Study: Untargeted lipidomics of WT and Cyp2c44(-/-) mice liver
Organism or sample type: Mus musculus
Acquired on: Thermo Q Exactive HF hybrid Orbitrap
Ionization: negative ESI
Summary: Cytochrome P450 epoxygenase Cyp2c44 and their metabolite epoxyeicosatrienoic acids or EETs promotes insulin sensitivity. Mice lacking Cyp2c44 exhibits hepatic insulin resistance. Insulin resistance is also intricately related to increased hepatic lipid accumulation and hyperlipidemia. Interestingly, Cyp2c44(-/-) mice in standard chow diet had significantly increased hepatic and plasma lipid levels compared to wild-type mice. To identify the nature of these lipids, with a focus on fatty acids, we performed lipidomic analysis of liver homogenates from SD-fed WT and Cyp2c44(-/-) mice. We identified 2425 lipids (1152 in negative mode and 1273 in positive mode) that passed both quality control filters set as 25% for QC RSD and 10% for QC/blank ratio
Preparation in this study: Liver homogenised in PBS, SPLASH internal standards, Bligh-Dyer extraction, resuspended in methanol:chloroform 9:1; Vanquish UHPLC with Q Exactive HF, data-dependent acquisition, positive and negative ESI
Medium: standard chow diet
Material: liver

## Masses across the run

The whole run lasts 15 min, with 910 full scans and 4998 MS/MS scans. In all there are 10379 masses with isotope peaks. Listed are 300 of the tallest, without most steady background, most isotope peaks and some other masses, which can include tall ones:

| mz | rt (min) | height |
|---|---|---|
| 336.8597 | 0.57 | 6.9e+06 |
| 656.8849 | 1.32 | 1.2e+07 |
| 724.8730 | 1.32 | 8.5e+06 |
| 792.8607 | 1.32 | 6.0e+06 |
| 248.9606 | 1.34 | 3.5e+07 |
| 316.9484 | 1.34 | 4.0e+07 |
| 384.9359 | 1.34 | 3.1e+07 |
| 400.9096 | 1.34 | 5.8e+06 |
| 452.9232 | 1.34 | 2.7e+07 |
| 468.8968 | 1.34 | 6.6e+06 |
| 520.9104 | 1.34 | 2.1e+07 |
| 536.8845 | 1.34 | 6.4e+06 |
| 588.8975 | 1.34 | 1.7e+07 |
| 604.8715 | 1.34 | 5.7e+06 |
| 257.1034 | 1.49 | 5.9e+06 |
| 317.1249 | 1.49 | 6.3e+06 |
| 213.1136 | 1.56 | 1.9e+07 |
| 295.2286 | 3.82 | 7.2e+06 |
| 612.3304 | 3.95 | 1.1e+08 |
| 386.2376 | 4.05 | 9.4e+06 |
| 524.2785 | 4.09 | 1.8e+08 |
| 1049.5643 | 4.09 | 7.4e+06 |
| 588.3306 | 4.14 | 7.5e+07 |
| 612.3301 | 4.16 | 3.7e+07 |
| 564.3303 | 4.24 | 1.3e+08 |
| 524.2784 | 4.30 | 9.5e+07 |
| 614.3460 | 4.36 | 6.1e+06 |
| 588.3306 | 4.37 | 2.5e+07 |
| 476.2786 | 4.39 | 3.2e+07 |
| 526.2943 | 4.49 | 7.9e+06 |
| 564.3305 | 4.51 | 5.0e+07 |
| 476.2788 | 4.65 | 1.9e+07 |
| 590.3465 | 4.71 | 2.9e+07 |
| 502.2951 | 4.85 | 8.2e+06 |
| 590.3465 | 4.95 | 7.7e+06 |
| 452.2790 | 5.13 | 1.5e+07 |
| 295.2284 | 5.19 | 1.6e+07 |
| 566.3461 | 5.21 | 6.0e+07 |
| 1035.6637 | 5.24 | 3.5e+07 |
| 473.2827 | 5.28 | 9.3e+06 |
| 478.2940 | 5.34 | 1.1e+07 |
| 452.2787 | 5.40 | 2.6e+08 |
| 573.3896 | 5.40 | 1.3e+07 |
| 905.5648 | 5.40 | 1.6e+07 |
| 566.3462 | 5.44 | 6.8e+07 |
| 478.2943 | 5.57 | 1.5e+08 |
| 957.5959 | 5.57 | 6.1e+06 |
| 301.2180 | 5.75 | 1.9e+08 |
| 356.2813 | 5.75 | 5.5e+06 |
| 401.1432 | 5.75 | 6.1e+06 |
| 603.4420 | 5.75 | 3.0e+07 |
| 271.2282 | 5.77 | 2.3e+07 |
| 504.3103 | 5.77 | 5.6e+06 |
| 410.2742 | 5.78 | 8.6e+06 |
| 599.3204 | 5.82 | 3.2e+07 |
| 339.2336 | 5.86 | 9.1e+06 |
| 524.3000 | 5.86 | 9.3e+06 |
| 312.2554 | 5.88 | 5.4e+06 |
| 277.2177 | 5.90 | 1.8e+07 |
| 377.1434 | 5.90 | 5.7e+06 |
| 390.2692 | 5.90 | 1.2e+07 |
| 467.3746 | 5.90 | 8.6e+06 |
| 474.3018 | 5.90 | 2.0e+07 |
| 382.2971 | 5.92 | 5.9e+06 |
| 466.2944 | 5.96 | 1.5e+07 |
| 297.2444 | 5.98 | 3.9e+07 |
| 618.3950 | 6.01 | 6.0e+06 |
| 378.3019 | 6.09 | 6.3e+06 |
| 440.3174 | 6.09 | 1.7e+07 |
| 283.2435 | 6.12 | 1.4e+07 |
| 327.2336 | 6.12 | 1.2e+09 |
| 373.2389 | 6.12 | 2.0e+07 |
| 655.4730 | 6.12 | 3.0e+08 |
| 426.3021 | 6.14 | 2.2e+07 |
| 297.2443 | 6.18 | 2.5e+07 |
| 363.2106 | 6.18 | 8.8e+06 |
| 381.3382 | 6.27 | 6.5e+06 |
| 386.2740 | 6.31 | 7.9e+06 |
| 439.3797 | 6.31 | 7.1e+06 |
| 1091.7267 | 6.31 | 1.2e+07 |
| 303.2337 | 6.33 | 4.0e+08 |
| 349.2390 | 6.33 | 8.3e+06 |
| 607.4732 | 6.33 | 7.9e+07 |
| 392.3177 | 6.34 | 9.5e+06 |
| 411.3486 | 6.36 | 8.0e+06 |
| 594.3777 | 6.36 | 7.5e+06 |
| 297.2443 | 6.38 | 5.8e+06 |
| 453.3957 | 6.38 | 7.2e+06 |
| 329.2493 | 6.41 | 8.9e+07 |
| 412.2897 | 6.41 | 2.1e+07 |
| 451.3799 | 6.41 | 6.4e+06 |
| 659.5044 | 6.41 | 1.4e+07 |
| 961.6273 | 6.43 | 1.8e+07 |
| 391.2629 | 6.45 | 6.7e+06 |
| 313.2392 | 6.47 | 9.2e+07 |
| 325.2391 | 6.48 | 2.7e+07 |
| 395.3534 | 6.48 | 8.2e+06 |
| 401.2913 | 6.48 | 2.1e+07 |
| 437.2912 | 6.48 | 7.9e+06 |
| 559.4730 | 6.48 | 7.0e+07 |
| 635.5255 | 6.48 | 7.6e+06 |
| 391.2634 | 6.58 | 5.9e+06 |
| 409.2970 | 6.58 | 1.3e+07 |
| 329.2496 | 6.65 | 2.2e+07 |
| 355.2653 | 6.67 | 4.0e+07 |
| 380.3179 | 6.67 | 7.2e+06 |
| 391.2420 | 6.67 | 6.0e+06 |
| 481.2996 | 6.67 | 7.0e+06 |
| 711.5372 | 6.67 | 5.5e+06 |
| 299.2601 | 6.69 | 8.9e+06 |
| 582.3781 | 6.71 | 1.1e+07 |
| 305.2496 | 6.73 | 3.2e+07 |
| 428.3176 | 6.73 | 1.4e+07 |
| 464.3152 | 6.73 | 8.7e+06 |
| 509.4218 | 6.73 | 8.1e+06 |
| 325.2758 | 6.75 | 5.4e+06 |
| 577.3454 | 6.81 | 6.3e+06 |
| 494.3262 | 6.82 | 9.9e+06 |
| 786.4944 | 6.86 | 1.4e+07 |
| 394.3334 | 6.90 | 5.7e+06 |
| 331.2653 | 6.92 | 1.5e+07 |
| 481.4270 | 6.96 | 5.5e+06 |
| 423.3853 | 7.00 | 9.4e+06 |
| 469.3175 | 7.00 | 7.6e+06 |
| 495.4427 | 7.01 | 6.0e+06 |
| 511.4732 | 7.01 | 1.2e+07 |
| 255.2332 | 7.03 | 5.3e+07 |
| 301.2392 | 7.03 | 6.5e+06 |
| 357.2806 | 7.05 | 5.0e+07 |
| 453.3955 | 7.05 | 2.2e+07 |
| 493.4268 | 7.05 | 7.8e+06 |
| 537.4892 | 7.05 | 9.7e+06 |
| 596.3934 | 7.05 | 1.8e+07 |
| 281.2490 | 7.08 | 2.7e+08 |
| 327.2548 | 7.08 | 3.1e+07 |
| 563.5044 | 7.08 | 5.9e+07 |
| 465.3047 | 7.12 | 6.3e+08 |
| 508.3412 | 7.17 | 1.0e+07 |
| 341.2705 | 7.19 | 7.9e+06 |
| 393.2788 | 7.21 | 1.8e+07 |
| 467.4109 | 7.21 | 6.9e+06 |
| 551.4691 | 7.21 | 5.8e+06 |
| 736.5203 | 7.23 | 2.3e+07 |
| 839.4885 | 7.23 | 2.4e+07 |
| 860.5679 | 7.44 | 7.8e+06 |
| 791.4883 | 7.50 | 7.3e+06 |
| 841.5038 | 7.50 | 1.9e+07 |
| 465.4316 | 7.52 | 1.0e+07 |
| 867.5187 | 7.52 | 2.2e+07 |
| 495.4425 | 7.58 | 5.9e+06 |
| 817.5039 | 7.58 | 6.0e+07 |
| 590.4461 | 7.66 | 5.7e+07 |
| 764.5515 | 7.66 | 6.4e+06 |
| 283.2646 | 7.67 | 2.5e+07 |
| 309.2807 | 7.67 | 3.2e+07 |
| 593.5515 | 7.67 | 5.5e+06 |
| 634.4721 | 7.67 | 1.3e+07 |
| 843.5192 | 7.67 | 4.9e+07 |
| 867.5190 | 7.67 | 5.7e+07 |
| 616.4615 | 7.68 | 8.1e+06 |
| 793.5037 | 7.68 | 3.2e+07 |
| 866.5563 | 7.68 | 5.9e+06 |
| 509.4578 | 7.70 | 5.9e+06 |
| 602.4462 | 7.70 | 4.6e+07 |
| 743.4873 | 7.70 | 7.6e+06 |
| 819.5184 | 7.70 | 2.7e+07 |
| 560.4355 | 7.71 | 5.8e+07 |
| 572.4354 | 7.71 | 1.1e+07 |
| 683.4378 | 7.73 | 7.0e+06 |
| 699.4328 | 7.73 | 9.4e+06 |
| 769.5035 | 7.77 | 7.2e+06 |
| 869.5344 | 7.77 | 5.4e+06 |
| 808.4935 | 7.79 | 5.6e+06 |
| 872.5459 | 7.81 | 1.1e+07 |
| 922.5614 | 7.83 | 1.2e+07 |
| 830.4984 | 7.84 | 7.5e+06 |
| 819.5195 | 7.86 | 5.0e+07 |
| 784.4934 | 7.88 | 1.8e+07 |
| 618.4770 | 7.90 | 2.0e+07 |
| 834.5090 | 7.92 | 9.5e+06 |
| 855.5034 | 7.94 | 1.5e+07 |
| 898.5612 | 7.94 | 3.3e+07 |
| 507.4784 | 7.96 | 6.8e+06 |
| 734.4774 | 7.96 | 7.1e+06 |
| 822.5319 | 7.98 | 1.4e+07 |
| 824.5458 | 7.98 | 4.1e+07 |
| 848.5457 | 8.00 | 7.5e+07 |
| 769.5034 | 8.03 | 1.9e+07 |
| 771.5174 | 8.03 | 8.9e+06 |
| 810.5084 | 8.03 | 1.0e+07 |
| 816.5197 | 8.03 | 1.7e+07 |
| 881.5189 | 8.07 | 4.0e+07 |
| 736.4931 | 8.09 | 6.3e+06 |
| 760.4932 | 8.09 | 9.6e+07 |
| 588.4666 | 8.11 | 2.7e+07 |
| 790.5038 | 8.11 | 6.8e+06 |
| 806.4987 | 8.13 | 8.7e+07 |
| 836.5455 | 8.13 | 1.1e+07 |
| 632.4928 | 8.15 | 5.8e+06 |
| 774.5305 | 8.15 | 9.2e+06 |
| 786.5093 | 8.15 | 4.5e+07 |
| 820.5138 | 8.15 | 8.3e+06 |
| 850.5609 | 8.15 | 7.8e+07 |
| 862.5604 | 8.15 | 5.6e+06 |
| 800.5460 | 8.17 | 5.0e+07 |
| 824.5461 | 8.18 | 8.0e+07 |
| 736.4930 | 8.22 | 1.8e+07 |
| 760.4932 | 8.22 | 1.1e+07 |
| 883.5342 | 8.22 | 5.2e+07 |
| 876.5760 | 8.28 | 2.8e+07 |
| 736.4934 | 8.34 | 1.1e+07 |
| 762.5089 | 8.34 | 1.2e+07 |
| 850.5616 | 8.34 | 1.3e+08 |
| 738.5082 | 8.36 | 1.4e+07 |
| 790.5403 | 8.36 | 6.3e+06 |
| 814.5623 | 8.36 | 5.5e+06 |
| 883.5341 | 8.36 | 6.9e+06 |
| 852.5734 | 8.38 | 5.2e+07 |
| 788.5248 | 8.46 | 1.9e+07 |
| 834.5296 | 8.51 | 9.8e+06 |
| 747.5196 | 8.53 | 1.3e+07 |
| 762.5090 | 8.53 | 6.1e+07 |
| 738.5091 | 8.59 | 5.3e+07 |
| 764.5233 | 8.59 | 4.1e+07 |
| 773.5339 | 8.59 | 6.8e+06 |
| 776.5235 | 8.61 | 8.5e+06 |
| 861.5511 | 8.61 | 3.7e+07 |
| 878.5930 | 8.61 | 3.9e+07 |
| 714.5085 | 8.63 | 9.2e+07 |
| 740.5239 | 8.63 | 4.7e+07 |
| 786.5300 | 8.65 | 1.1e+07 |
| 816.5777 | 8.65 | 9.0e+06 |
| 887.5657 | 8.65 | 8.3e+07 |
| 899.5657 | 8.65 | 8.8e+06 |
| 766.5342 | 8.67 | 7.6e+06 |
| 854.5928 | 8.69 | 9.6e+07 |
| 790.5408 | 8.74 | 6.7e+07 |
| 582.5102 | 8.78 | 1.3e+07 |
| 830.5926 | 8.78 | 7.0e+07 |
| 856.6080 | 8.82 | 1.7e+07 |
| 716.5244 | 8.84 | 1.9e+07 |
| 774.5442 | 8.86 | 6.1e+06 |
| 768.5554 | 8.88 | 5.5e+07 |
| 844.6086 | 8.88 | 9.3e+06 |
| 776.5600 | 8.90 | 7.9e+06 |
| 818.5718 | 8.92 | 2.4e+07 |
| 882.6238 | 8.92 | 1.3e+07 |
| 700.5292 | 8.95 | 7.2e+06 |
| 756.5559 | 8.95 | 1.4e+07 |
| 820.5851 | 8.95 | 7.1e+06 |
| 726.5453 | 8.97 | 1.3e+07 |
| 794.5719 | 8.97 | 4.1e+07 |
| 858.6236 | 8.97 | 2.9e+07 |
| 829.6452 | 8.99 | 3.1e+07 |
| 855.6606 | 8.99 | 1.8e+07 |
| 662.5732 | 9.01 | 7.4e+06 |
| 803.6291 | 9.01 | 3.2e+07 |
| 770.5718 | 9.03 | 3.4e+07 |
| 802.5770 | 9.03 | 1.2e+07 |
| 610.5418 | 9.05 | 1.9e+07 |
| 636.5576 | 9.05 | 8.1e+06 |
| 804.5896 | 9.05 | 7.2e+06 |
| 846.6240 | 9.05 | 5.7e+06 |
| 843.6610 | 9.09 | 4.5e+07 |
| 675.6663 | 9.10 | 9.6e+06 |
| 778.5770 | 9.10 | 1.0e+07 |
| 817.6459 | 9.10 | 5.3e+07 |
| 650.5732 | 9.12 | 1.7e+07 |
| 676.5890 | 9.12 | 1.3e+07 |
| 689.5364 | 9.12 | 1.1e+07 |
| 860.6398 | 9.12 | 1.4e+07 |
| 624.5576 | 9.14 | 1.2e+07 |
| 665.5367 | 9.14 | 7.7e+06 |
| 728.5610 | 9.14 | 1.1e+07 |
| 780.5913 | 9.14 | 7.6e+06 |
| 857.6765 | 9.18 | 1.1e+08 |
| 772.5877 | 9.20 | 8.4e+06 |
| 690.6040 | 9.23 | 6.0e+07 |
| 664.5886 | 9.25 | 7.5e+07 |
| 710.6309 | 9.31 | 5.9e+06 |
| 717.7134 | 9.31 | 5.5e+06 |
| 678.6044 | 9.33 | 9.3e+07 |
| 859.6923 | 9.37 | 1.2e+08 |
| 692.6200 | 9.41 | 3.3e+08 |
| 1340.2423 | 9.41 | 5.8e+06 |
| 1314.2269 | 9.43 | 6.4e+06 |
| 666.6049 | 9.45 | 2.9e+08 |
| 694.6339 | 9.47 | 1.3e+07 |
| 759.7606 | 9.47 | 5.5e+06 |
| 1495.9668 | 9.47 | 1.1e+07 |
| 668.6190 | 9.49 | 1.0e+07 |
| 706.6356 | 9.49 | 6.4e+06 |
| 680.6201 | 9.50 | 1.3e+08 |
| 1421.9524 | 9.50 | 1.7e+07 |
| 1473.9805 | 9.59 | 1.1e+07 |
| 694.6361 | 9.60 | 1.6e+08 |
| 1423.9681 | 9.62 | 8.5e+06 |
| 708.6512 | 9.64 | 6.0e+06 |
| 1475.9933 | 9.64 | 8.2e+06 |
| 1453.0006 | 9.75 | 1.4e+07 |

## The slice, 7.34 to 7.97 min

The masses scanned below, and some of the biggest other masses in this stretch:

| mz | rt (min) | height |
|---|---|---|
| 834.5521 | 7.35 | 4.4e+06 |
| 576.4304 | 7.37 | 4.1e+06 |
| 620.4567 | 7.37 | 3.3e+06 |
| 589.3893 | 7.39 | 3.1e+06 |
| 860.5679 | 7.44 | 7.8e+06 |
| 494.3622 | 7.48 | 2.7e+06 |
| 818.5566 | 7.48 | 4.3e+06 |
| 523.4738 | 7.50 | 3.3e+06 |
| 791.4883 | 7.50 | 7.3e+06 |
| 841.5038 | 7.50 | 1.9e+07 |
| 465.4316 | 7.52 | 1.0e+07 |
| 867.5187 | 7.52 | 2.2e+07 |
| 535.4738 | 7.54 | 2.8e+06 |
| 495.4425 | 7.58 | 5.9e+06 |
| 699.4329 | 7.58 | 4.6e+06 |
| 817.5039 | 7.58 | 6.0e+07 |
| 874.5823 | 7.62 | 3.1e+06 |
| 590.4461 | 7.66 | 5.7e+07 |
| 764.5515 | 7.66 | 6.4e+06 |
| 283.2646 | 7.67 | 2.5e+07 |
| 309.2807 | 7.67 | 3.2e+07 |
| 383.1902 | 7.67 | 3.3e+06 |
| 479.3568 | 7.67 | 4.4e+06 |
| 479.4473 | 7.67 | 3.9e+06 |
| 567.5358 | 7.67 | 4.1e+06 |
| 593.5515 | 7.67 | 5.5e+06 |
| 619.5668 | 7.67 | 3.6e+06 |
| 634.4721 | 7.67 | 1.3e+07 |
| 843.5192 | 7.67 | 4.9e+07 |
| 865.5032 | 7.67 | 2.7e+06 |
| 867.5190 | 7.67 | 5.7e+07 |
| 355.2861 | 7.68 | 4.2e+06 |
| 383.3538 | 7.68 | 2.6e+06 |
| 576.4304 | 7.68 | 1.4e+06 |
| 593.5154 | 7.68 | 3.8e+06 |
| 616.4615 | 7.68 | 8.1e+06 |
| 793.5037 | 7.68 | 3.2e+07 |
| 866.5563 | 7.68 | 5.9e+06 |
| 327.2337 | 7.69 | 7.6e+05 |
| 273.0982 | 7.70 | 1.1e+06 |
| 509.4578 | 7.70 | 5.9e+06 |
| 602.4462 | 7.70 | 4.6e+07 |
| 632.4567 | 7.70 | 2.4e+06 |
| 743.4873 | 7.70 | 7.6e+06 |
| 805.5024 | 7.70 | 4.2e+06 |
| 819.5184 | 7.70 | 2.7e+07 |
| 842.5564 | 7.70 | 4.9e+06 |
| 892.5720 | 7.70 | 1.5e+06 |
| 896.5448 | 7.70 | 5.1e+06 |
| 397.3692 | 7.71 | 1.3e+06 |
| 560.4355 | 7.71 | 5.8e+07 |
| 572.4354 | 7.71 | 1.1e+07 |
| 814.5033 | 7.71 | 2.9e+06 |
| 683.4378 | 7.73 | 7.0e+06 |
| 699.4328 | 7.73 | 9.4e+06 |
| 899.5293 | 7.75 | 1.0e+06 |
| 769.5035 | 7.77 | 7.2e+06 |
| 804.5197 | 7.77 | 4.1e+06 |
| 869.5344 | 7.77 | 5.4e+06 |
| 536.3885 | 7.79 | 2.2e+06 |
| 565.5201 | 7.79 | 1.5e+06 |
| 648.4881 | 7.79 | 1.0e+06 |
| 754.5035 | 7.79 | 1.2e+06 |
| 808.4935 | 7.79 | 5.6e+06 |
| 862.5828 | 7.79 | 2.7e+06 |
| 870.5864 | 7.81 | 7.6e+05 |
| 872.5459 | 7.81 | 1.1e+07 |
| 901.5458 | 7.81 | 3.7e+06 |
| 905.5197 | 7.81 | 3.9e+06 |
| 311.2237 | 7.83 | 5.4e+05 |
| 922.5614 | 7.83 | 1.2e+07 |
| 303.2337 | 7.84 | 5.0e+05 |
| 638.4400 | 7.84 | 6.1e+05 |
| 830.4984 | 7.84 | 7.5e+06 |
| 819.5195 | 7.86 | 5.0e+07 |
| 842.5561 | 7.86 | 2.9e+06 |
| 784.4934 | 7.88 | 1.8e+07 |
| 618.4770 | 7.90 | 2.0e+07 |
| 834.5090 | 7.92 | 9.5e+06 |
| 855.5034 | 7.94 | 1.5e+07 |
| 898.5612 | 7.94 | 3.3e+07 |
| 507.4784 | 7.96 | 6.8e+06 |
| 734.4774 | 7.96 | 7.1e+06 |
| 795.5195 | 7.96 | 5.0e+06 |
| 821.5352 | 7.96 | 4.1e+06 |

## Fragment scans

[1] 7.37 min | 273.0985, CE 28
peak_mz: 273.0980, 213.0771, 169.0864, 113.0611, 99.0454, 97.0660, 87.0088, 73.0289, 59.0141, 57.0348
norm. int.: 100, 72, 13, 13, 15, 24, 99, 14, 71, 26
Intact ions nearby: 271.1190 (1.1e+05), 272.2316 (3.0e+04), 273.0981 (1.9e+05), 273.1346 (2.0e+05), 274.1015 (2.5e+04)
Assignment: The ion is C12H17O7-.
Annotated peaks:
  m/z 57.0348 C3H5O-
  m/z 59.0141 C2H3O2-
  m/z 73.0289 C3H5O2-
  m/z 87.0088 C3H3O3- (loss of C9H14O4)
  m/z 97.0660 C6H9O- (loss of C6H8O6)
  m/z 99.0454 C5H7O2- (loss of C7H10O5)
  m/z 113.0611 C6H9O2- (loss of C6H8O5)
  m/z 169.0864 C9H13O3- (loss of C3H4O4)
  m/z 213.0771 C10H13O5- (loss of C2H4O2)
  m/z 273.0980 C12H17O7- (precursor)

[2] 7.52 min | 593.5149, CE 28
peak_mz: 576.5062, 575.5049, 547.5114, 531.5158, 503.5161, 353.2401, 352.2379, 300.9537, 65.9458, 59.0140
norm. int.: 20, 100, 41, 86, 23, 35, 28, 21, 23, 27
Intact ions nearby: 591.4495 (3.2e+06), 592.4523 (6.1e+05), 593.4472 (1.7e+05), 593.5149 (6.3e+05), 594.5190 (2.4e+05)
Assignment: Ion formula probably C37H69O5-.
Annotated peaks:
  m/z 59.0140 C2H3O2-
  m/z 531.5158 C36H67O2- (loss of CH2O3)
  m/z 547.5114 C36H67O3- (loss of CH2O2)
  m/z 575.5049 C37H67O4- (loss of H2O)

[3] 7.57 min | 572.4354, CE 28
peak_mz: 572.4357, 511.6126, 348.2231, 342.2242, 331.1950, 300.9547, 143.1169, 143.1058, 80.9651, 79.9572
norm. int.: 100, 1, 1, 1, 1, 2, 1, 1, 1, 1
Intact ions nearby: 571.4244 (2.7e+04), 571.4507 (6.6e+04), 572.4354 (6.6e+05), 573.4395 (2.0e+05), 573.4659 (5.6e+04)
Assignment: Ion formula probably C32H62NO5S-.

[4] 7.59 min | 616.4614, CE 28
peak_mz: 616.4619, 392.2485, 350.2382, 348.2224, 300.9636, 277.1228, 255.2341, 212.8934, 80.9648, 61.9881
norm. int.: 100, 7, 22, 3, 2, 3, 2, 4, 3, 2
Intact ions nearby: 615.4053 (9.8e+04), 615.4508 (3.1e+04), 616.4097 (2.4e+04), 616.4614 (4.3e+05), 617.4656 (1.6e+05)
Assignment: Ranked ion formulas (unconfirmed): C34H66NO6S- 0.15.

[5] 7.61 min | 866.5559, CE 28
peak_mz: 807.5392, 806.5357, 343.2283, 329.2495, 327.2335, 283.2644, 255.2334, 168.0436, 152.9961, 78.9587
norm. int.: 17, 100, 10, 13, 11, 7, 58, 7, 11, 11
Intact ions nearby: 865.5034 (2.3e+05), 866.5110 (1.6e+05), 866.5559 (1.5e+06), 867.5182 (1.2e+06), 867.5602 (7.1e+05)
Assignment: [M+HCOO]- of PC 38:6;O, C46H80NO9P.
Annotated peaks:
  m/z 78.9587 O3P-
  m/z 152.9961 C3H6O5P-
  m/z 168.0436 C4H11NO4P-
  m/z 255.2334 C16H31O2-
  m/z 283.2644 C18H35O2-
  m/z 327.2335 C22H31O2-
  m/z 329.2495 C22H33O2-
  m/z 343.2283 C22H31O3-
  m/z 806.5357 C45H77NO9P- (loss of C2H4O2)

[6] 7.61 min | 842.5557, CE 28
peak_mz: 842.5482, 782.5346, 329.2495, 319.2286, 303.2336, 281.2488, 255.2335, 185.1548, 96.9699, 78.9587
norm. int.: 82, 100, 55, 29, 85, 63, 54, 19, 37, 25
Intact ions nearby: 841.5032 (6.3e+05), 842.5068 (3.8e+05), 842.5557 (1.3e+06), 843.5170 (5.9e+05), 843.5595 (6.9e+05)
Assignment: Neutral losses: C2H4O2 to 782.5346.

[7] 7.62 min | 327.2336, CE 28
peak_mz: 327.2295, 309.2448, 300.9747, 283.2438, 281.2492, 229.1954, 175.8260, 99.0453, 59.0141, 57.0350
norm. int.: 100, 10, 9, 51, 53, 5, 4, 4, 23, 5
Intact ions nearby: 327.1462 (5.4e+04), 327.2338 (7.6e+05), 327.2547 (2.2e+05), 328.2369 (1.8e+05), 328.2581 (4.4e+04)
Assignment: Neutral losses: CO2 to 283.2438. By mass alone: 99.0453 C5H7O2-, 59.0141 C2H3O2-, 57.0350 C3H5O-.

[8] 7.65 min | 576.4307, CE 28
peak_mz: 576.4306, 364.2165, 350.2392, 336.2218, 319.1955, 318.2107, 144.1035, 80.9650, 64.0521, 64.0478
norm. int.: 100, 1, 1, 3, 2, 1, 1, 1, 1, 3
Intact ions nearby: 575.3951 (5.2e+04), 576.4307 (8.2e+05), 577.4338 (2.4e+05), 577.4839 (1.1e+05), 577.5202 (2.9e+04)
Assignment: Ion formula probably C31H62NO6S-.
Annotated peaks:
  m/z 80.9650 HO3S-
  m/z 144.1035 C7H14NO2-
  m/z 318.2107 C16H32NO3S-
  m/z 319.1955 C16H31O4S-
  m/z 336.2218 C16H34NO4S-
  m/z 364.2165 C17H34NO5S-
  m/z 576.4306 C31H62NO6S- (precursor)

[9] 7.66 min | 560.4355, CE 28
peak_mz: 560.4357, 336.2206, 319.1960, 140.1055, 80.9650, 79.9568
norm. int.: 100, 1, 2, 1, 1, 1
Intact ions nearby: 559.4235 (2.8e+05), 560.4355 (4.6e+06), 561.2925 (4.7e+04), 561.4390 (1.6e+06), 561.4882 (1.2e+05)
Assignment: Likely formula C31H63NO5S ([M-H]-, ion C31H62NO5S-). Class: Fatty Acyls.
Annotated peaks:
  m/z 80.9650 HO3S-
  m/z 319.1960 C16H31O4S-
  m/z 560.4357 C31H62NO5S- (precursor)

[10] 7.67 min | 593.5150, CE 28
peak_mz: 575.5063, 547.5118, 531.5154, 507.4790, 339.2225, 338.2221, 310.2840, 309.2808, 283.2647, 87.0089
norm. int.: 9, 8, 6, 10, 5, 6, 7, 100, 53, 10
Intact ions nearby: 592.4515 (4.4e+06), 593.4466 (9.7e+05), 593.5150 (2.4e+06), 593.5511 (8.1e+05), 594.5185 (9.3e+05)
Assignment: Ion formula probably C37H69O5-.
Annotated peaks:
  m/z 87.0089 C3H3O3-
  m/z 283.2647 C18H35O2-
  m/z 309.2808 C20H37O2-
  m/z 507.4790 C33H63O3- (loss of C4H6O2)
  m/z 531.5154 C36H67O2- (loss of CH2O3)
  m/z 547.5118 C36H67O3- (loss of CH2O2)
  m/z 575.5063 C37H67O4- (loss of H2O)

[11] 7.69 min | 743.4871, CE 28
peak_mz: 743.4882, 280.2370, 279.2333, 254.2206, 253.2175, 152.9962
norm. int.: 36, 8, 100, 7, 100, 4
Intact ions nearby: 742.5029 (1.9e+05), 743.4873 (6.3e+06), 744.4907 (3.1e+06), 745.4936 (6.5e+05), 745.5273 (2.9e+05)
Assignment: Level 3: PG 16:1_18:2 | C40H73O10P | [M-H]-. Double-bond positions are not determined.
Annotated peaks:
  m/z 152.9962 C3H6O5P-
  m/z 253.2175 C16H29O2-
  m/z 279.2333 C18H31O2-
  m/z 743.4882 C40H72O10P- (precursor)

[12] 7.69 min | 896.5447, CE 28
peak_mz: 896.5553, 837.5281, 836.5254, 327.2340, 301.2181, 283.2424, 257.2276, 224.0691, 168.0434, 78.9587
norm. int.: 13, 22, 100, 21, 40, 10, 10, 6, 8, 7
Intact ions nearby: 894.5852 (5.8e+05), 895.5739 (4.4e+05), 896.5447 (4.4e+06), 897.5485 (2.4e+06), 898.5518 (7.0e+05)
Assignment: Level 3: PC 20:5_22:6 | C50H78NO8P | [M+HCOO]-.
Annotated peaks:
  m/z 78.9587 O3P-
  m/z 168.0434 C4H11NO4P-
  m/z 224.0691 C7H15NO5P-
  m/z 257.2276 C19H29-
  m/z 283.2424 C21H31-
  m/z 301.2181 C20H29O2-
  m/z 327.2340 C22H31O2-
  m/z 836.5254 C49H75NO8P- (loss of C2H4O2)
  m/z 896.5553 C51H79NO10P- (precursor)

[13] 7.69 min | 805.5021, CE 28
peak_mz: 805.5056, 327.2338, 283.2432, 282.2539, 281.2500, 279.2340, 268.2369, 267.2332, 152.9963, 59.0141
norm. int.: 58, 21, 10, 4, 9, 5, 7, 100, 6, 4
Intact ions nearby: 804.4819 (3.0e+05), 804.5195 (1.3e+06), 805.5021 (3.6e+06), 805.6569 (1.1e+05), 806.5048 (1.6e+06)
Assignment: Level 3: PG 17:1_22:6 | C45H75O10P | [M-H]-.
Annotated peaks:
  m/z 59.0141 C2H3O2-
  m/z 152.9963 C3H6O5P-
  m/z 267.2332 C17H31O2-
  m/z 279.2340 C18H31O2-
  m/z 281.2500 C18H33O2-
  m/z 283.2432 C21H31-
  m/z 327.2338 C22H31O2-
  m/z 805.5056 C45H74O10P- (precursor)

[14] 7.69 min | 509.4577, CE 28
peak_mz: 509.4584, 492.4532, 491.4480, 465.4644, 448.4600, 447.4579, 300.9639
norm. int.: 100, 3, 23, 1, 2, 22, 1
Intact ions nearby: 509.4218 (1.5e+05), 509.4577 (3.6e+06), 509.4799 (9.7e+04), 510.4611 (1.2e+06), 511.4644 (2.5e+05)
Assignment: Likely formula C32H62O4 ([M-H]-, ion C32H61O4-). Class: Fatty Acyls.
Annotated peaks:
  m/z 447.4579 C31H59O- (loss of CH2O3)
  m/z 491.4480 C32H59O3- (loss of H2O)
  m/z 509.4584 C32H61O4- (precursor)
Ranked candidates for C32H62O4 [M-H]-:
  dotriacontanedioic acid, O=C(O)CCCCCCCCCCCCCCCCCCCCCCCCCCCCCCC(=O)O 0.30
  15,16-dimethyltriacontanedioic acid, CC(CCCCCCCCCCCCCC(=O)O)C(C)CCCCCCCCCCCCCC(=O)O 0.04
  not listed 0.66

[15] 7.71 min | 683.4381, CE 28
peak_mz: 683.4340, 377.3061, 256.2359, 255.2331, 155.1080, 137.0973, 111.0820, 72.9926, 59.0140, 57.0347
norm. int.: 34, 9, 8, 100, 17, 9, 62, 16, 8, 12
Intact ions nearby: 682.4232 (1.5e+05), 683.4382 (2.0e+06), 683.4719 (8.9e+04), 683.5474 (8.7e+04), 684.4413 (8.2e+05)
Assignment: Ion formula probably C37H63O11-.
Annotated peaks:
  m/z 57.0347 C3H5O-
  m/z 59.0140 C2H3O2-
  m/z 72.9926 C2HO3-
  m/z 111.0820 C7H11O-
  m/z 137.0973 C9H13O-
  m/z 155.1080 C9H15O2-
  m/z 255.2331 C16H31O2-
  m/z 377.3061 C24H41O3-
  m/z 683.4340 C37H63O11- (precursor)
Ranked candidates for C37H64O11 [M-H]-:
  Kijimicin, CCC(O)C1(C)CC(C)C(O)(C2CC(C)C(C3(C)CCC(C4CCC5(O4)OC(C(C)C(OC)C(C)C(=O)O)C(C)C(OC)C5C)O3)O2)O1 0.17
  CCC1(C2OC(C3OC(O)(CO)C(C)CC3C)CC2C)CCC(C2(C)CCC3(CC(O)C(C)C(C(C)C(OC)C(C)C(=O)OC)O3)O2)O1 0.05
  CCC1(C2OC(C3OC(CO)(OC)C(C)CC3C)CC2C)CCC(C2(C)CCC3(CC(O)C(C)C(C(C)C(OC)C(C)C(=O)O)O3)O2)O1 0.04
  CCC1(C2CCC(CC)(C3OC(C4OC(O)(CO)C(C)CC4C)CC3C)O2)CCC2(CC(O)C(C)C(C(C)C(OC)C(C)C(=O)O)O2)O1 0.03
  not listed 0.71

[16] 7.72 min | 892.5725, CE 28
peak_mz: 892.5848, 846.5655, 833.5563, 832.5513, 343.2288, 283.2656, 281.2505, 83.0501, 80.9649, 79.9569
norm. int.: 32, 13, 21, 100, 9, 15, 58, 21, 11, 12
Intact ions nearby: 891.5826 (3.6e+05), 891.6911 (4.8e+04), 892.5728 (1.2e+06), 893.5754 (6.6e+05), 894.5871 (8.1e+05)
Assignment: The ion is C49H83NO11P-. Class: Glycerophospholipids.
Annotated peaks:
  m/z 83.0501 C5H7O-
  m/z 283.2656 C18H35O2-
  m/z 343.2288 C22H31O3-
  m/z 832.5513 C47H79NO9P- (loss of C2H4O2)
  m/z 846.5655 C48H81NO9P- (loss of CH2O2)

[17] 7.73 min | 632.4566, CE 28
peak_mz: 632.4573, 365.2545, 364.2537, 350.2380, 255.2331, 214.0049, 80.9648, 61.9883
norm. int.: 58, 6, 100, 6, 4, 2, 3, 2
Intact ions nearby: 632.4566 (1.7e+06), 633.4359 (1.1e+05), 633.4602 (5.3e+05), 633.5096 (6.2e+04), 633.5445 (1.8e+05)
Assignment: The ion is C34H66NO7S-. Class: Fatty Acyls. Another ion of the same compound would help confirm this.
Annotated peaks:
  m/z 350.2380 C17H36NO4S-
  m/z 364.2537 C18H38NO4S-
  m/z 632.4573 C34H66NO7S- (precursor)

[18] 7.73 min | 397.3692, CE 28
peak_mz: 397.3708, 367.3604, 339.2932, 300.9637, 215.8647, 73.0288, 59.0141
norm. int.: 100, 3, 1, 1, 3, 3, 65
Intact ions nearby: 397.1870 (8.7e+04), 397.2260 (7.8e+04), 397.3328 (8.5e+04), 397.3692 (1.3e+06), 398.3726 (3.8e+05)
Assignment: The ion is C25H49O3-. Class: Fatty Acyls.
Annotated peaks:
  m/z 59.0141 C2H3O2-
  m/z 73.0288 C3H5O2-
  m/z 397.3708 C25H49O3- (precursor)

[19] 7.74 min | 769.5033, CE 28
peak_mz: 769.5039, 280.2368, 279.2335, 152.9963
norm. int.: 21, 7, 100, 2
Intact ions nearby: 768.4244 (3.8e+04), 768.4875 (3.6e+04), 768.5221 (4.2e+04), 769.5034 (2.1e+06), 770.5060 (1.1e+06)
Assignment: Likely formula C42H75O10P ([M-H]-, ion C42H74O10P-). Class: Glycerophospholipids.
Annotated peaks:
  m/z 279.2335 C18H31O2-
  m/z 769.5039 C42H74O10P- (precursor)

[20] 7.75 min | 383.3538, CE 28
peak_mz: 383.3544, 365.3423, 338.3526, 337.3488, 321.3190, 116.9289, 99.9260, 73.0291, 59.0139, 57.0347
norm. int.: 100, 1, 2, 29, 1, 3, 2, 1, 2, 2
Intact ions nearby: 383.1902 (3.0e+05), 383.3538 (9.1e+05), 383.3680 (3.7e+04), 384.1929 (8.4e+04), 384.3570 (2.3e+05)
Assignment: The ion is C24H47O3-. Class: Fatty Acyls.
Annotated peaks:
  m/z 57.0347 C3H5O-
  m/z 59.0139 C2H3O2-
  m/z 73.0291 C3H5O2-
  m/z 337.3488 C23H45O- (loss of CH2O2)
  m/z 365.3423 C24H45O2- (loss of H2O)
  m/z 383.3544 C24H47O3- (precursor)

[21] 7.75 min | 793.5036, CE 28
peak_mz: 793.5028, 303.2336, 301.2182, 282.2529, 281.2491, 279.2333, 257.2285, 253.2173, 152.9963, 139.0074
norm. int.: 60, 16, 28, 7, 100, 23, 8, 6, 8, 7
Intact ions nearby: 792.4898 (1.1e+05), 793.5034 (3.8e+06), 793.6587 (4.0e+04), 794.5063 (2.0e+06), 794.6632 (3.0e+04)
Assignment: Level 3: PG 38:6 | C44H75O10P | [M-H]-. Sum composition; the individual chains are not resolved.
Annotated peaks:
  m/z 152.9963 C3H6O5P-
  m/z 253.2173 C16H29O2-
  m/z 257.2285 C19H29-
  m/z 279.2333 C18H31O2-
  m/z 281.2491 C18H33O2-
  m/z 301.2182 C20H29O2-
  m/z 303.2336 C20H31O2-
  m/z 793.5028 C44H74O10P- (precursor)

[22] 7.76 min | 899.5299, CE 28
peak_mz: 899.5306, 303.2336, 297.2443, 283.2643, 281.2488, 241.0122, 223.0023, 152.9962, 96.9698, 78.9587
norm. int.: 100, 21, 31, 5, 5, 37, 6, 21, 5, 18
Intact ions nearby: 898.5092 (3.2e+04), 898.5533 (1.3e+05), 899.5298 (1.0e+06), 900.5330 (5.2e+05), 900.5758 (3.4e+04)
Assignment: Likely formula C47H81O14P ([M-H]-, ion C47H80O14P-). Class: Glycerophospholipids.
Annotated peaks:
  m/z 78.9587 O3P-
  m/z 96.9698 H2O4P-
  m/z 152.9962 C3H6O5P-
  m/z 223.0023 C6H8O7P-
  m/z 241.0122 C6H10O8P-
  m/z 281.2488 C18H33O2-
  m/z 283.2643 C18H35O2-
  m/z 297.2443 C18H33O3-
  m/z 303.2336 C20H31O2-
  m/z 899.5306 C47H80O14P- (precursor)

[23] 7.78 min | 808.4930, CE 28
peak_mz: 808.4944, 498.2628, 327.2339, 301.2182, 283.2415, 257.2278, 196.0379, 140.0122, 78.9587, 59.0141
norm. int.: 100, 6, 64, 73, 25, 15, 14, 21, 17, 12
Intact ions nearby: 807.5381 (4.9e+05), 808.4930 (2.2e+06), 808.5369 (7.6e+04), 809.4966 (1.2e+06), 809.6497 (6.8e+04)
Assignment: Level 3: PE 20:5_22:6 | C47H72NO8P | [M-H]-.
Annotated peaks:
  m/z 59.0141 C2H3O2-
  m/z 78.9587 O3P-
  m/z 140.0122 C2H7NO4P-
  m/z 196.0379 C5H11NO5P-
  m/z 257.2278 C19H29-
  m/z 301.2182 C20H29O2-
  m/z 327.2339 C22H31O2-
  m/z 498.2628 C25H41NO7P-
  m/z 808.4944 C47H71NO8P- (precursor)

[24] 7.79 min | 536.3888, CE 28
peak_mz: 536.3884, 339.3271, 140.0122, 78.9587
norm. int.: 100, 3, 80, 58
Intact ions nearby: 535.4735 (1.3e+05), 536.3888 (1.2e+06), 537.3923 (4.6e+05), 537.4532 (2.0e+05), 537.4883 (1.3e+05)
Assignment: Ranked ion formulas (unconfirmed): C31H55NO4P- 0.18.

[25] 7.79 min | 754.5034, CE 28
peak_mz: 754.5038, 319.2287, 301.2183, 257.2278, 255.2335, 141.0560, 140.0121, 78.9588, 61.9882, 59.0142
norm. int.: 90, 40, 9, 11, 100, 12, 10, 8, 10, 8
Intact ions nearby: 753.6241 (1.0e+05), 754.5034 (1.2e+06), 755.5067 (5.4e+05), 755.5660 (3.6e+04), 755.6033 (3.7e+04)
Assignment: Likely formula C41H74NO9P ([M-H]-, ion C41H73NO9P-). Class: Glycerophospholipids.
Annotated peaks:
  m/z 59.0142 C2H3O2-
  m/z 78.9588 O3P-
  m/z 140.0121 C2H7NO4P-
  m/z 141.0560 C7H9O3-
  m/z 255.2335 C16H31O2-
  m/z 257.2278 C19H29-
  m/z 301.2183 C20H29O2-
  m/z 319.2287 C20H31O3-
  m/z 754.5038 C41H73NO9P- (precursor)

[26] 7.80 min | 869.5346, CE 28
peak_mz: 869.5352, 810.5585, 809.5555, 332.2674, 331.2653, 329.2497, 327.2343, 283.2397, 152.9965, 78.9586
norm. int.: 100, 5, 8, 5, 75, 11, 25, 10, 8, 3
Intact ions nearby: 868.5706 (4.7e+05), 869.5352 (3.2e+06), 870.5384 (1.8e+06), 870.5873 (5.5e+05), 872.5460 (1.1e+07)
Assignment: Level 3: PG 44:10 | C50H79O10P | [M-H]-.
Annotated peaks:
  m/z 78.9586 O3P-
  m/z 152.9965 C3H6O5P-
  m/z 327.2343 C22H31O2-
  m/z 329.2497 C22H33O2-
  m/z 331.2653 C22H35O2-
  m/z 869.5352 C50H78O10P- (precursor)

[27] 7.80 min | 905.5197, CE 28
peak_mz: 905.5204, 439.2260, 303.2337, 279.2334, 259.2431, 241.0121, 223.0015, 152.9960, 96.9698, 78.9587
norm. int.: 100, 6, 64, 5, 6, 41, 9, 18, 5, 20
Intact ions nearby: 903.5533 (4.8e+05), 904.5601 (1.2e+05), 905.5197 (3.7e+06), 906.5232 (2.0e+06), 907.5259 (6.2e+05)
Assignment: Fragments are those of a phosphatidylinositol. Mass fits PI 20:4_20:4, C49H79O13P, as [M-H]-.
Annotated peaks:
  m/z 78.9587 O3P-
  m/z 96.9698 H2O4P-
  m/z 152.9960 C3H6O5P-
  m/z 223.0015 C6H8O7P-
  m/z 241.0121 C6H10O8P-
  m/z 259.2431 C19H31-
  m/z 279.2334 C18H31O2-
  m/z 303.2337 C20H31O2-
  m/z 439.2260 C23H36O6P-
  m/z 905.5204 C49H78O13P- (precursor)

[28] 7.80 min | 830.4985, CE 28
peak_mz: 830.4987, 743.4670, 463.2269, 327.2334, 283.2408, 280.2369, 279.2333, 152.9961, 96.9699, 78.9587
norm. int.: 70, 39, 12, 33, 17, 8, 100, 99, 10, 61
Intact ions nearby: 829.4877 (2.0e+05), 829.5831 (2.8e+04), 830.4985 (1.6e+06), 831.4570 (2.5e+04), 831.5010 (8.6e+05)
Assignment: phosphatidylserine; PS 18:2_22:6; C46H74NO10P; [M-H]-. Chain lengths come from the fragments; sn-positions and double-bond positions are open.
Annotated peaks:
  m/z 78.9587 O3P-
  m/z 96.9699 H2O4P-
  m/z 152.9961 C3H6O5P-
  m/z 279.2333 C18H31O2-
  m/z 327.2334 C22H31O2-
  m/z 463.2269 C25H36O6P-
  m/z 743.4670 C43H68O8P- (loss of C3H5NO2)
  m/z 830.4987 C46H73NO10P- (precursor)

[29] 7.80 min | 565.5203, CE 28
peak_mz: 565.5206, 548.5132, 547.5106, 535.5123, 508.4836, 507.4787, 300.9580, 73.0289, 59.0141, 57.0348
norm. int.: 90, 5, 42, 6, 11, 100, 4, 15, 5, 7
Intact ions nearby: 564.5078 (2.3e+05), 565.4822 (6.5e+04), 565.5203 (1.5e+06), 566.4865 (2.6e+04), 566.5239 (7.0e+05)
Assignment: The ion is C36H69O4-.
Annotated peaks:
  m/z 57.0348 C3H5O-
  m/z 59.0141 C2H3O2-
  m/z 73.0289 C3H5O2-
  m/z 507.4787 C33H63O3- (loss of C3H6O)
  m/z 535.5123 C35H67O3- (loss of CH2O)
  m/z 547.5106 C36H67O3- (loss of H2O)
  m/z 565.5206 C36H69O4- (precursor)

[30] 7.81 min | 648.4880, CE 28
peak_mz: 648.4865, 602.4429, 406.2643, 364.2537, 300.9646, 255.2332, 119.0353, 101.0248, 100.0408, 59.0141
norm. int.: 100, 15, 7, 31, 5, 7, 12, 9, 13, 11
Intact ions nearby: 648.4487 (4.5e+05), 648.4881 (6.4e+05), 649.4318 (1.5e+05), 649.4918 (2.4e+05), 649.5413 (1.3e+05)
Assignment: By mass alone: 119.0353 C4H7O4-, 101.0248 C4H5O3-, 100.0408 C4H6NO2-, 59.0141 C2H3O2-.

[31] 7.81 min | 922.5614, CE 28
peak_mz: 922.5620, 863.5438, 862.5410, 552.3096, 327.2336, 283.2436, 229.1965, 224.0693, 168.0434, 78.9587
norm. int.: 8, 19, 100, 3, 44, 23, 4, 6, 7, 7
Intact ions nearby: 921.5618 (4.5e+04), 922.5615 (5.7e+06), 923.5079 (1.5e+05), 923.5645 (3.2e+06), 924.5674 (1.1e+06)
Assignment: The fragments point to phosphatidylcholine: PC 22:6_22:6, C52H80NO8P, [M+HCOO]-. Double-bond positions are not determined.
Annotated peaks:
  m/z 78.9587 O3P-
  m/z 168.0434 C4H11NO4P-
  m/z 224.0693 C7H15NO5P-
  m/z 229.1965 C17H25-
  m/z 283.2436 C21H31-
  m/z 327.2336 C22H31O2-
  m/z 862.5410 C51H77NO8P- (loss of C2H4O2)
  m/z 922.5620 C53H81NO10P- (precursor)

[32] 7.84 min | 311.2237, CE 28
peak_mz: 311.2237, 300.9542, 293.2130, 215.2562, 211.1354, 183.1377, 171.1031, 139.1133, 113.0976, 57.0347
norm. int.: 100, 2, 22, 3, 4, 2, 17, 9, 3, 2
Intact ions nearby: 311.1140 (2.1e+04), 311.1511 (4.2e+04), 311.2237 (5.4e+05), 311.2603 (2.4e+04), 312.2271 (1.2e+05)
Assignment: The ion is C18H31O4-. Class: Fatty Acyls.
Annotated peaks:
  m/z 57.0347 C3H5O-
  m/z 113.0976 C7H13O- (loss of C11H18O3)
  m/z 139.1133 C9H15O- (loss of C9H16O3)
  m/z 171.1031 C9H15O3- (loss of C9H16O)
  m/z 293.2130 C18H29O3- (loss of H2O)
  m/z 311.2237 C18H31O4- (precursor)

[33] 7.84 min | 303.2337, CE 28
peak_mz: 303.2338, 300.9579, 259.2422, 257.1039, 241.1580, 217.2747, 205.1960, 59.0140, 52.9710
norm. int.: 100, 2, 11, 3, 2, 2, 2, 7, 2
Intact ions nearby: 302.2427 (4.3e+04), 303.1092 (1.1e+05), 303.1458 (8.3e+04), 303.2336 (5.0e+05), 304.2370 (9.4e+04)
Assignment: The ion is C20H31O2-. This scan alone may not settle the call.

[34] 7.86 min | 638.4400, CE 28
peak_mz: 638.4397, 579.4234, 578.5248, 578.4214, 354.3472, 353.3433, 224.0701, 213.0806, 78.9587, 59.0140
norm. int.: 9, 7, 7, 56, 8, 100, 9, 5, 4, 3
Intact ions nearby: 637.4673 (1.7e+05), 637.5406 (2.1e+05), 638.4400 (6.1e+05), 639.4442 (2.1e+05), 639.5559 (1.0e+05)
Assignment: Level 3: LPC 23:0 | C31H64NO7P | [M+HCOO]-.
Annotated peaks:
  m/z 78.9587 O3P-
  m/z 224.0701 C7H15NO5P-
  m/z 353.3433 C23H45O2-
  m/z 578.4214 C30H61NO7P- (loss of C2H4O2)
  m/z 638.4397 C32H65NO9P- (precursor)

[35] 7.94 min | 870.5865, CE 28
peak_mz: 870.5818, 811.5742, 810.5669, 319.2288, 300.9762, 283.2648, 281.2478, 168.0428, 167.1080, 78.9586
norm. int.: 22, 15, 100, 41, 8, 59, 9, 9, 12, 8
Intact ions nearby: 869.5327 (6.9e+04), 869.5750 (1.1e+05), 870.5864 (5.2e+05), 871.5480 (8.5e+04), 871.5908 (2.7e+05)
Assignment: The ion is C47H85NO11P-. Class: Glycerophospholipids.
Annotated peaks:
  m/z 78.9586 O3P-
  m/z 167.1080 C10H15O2-
  m/z 168.0428 C4H11NO4P-
  m/z 283.2648 C18H35O2-
  m/z 300.9762 C10H6O9P-
  m/z 319.2288 C20H31O3-
  m/z 810.5669 C45H81NO9P- (loss of C2H4O2)
  m/z 811.5742 C45H82NO9P-•
  m/z 870.5818 C47H85NO11P- (precursor)

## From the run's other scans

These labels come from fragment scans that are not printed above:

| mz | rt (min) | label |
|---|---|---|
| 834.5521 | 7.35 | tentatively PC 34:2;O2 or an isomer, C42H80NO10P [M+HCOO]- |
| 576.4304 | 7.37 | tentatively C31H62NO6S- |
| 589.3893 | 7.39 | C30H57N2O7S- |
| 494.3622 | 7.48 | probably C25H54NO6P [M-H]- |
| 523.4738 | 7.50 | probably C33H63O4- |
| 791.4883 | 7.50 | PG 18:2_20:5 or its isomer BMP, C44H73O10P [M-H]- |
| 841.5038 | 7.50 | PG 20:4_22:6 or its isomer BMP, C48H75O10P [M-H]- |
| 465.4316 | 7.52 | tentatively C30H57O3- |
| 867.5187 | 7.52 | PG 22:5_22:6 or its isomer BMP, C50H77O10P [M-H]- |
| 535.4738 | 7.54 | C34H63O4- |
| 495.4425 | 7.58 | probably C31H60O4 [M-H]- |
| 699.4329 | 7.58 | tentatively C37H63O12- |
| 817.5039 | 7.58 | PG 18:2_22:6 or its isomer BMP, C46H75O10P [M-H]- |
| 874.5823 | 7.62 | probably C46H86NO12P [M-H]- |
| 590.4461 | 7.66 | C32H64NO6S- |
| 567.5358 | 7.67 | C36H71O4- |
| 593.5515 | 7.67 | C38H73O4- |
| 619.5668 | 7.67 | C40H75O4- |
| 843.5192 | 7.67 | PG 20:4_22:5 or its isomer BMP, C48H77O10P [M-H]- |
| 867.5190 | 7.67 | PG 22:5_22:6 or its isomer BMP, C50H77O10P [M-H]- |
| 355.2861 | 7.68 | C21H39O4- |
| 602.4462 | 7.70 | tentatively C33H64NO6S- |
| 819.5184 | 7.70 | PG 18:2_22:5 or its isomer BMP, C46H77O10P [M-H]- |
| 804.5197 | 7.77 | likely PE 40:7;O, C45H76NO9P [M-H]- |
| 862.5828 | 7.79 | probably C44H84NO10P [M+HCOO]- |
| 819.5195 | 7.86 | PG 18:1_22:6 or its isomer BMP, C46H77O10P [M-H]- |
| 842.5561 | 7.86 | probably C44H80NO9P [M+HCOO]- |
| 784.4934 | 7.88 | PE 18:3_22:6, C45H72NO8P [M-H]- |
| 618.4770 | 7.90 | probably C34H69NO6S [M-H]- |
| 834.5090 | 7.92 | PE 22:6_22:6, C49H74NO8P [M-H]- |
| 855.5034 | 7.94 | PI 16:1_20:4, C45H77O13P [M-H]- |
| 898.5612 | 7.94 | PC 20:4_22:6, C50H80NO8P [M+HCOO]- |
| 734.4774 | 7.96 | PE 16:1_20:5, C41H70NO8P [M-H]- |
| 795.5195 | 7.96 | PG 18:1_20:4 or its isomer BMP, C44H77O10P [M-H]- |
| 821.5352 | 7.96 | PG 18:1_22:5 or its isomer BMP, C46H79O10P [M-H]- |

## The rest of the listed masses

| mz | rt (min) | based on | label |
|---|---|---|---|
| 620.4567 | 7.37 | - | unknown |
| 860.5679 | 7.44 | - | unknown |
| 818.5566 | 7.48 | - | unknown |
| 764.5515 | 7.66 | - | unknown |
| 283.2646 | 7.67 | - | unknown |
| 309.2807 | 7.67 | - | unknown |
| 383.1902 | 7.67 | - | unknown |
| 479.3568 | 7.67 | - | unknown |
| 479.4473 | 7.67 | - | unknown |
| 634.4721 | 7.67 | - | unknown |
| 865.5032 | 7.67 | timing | probably [M+Na-2H]- of the molecule that gives 843.5192 (PG 20:4_22:5 or its isomer BMP) |
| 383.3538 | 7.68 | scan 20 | C24H47O3- |
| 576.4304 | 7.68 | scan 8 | tentatively C31H62NO6S- |
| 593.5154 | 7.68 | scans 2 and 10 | tentatively C37H69O5- |
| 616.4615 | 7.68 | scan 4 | unknown |
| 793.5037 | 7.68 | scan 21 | PG 38:6 or its isomer BMP, C44H75O10P [M-H]- |
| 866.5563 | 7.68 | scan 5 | PC 38:6;O, C46H80NO9P [M+HCOO]- |
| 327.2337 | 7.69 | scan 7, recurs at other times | unknown (perhaps background, or a peak's tail) |
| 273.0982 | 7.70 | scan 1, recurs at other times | C12H17O7- (perhaps background, or a peak's tail) |
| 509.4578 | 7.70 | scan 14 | probably C32H62O4 [M-H]- |
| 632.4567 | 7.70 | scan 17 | probably C34H66NO7S- |
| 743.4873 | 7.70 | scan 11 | PG 16:1_18:2 or its isomer BMP, C40H73O10P [M-H]- |
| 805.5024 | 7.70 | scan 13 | PG 17:1_22:6 or its isomer BMP, C45H75O10P [M-H]- |
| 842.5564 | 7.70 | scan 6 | unknown |
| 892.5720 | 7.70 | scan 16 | C49H83NO11P- |
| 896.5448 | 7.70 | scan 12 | PC 20:5_22:6, C50H78NO8P [M+HCOO]- |
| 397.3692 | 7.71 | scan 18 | C25H49O3- |
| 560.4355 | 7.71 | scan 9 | probably C31H63NO5S [M-H]- |
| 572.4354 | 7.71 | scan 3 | tentatively C32H62NO5S- |
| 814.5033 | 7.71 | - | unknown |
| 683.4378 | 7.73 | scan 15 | tentatively C37H63O11- |
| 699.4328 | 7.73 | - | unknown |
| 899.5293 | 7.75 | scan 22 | probably C47H81O14P [M-H]- |
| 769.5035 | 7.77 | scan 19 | probably C42H75O10P [M-H]- |
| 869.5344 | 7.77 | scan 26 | PG 44:10 or its isomer BMP, C50H79O10P [M-H]- |
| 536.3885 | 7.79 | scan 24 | unknown |
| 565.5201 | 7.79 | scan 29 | C36H69O4- |
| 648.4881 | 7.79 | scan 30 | unknown |
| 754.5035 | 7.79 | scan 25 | probably C41H74NO9P [M-H]- |
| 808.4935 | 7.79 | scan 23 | PE 20:5_22:6, C47H72NO8P [M-H]- |
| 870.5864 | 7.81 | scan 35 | C47H85NO11P- |
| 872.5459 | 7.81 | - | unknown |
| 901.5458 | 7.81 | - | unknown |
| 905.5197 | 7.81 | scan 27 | PI 20:4_20:4, C49H79O13P [M-H]- |
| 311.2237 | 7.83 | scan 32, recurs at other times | C18H31O4- (perhaps background, or a peak's tail) |
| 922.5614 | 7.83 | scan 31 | PC 22:6_22:6, C52H80NO8P [M+HCOO]- |
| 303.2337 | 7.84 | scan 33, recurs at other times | probably C20H31O2- (perhaps background, or a peak's tail) |
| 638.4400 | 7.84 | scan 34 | LPC 23:0, C31H64NO7P [M+HCOO]- |
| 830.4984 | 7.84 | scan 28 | PS 18:2_22:6, C46H74NO10P [M-H]- |
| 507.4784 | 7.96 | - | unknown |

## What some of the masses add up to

- At 7.67 min, 2 masses probably come from one molecule, PG 20:4_22:5 or its isomer BMP (C48H77O10P): 843.5192 [M-H]- and 865.5032 [M+Na-2H]-.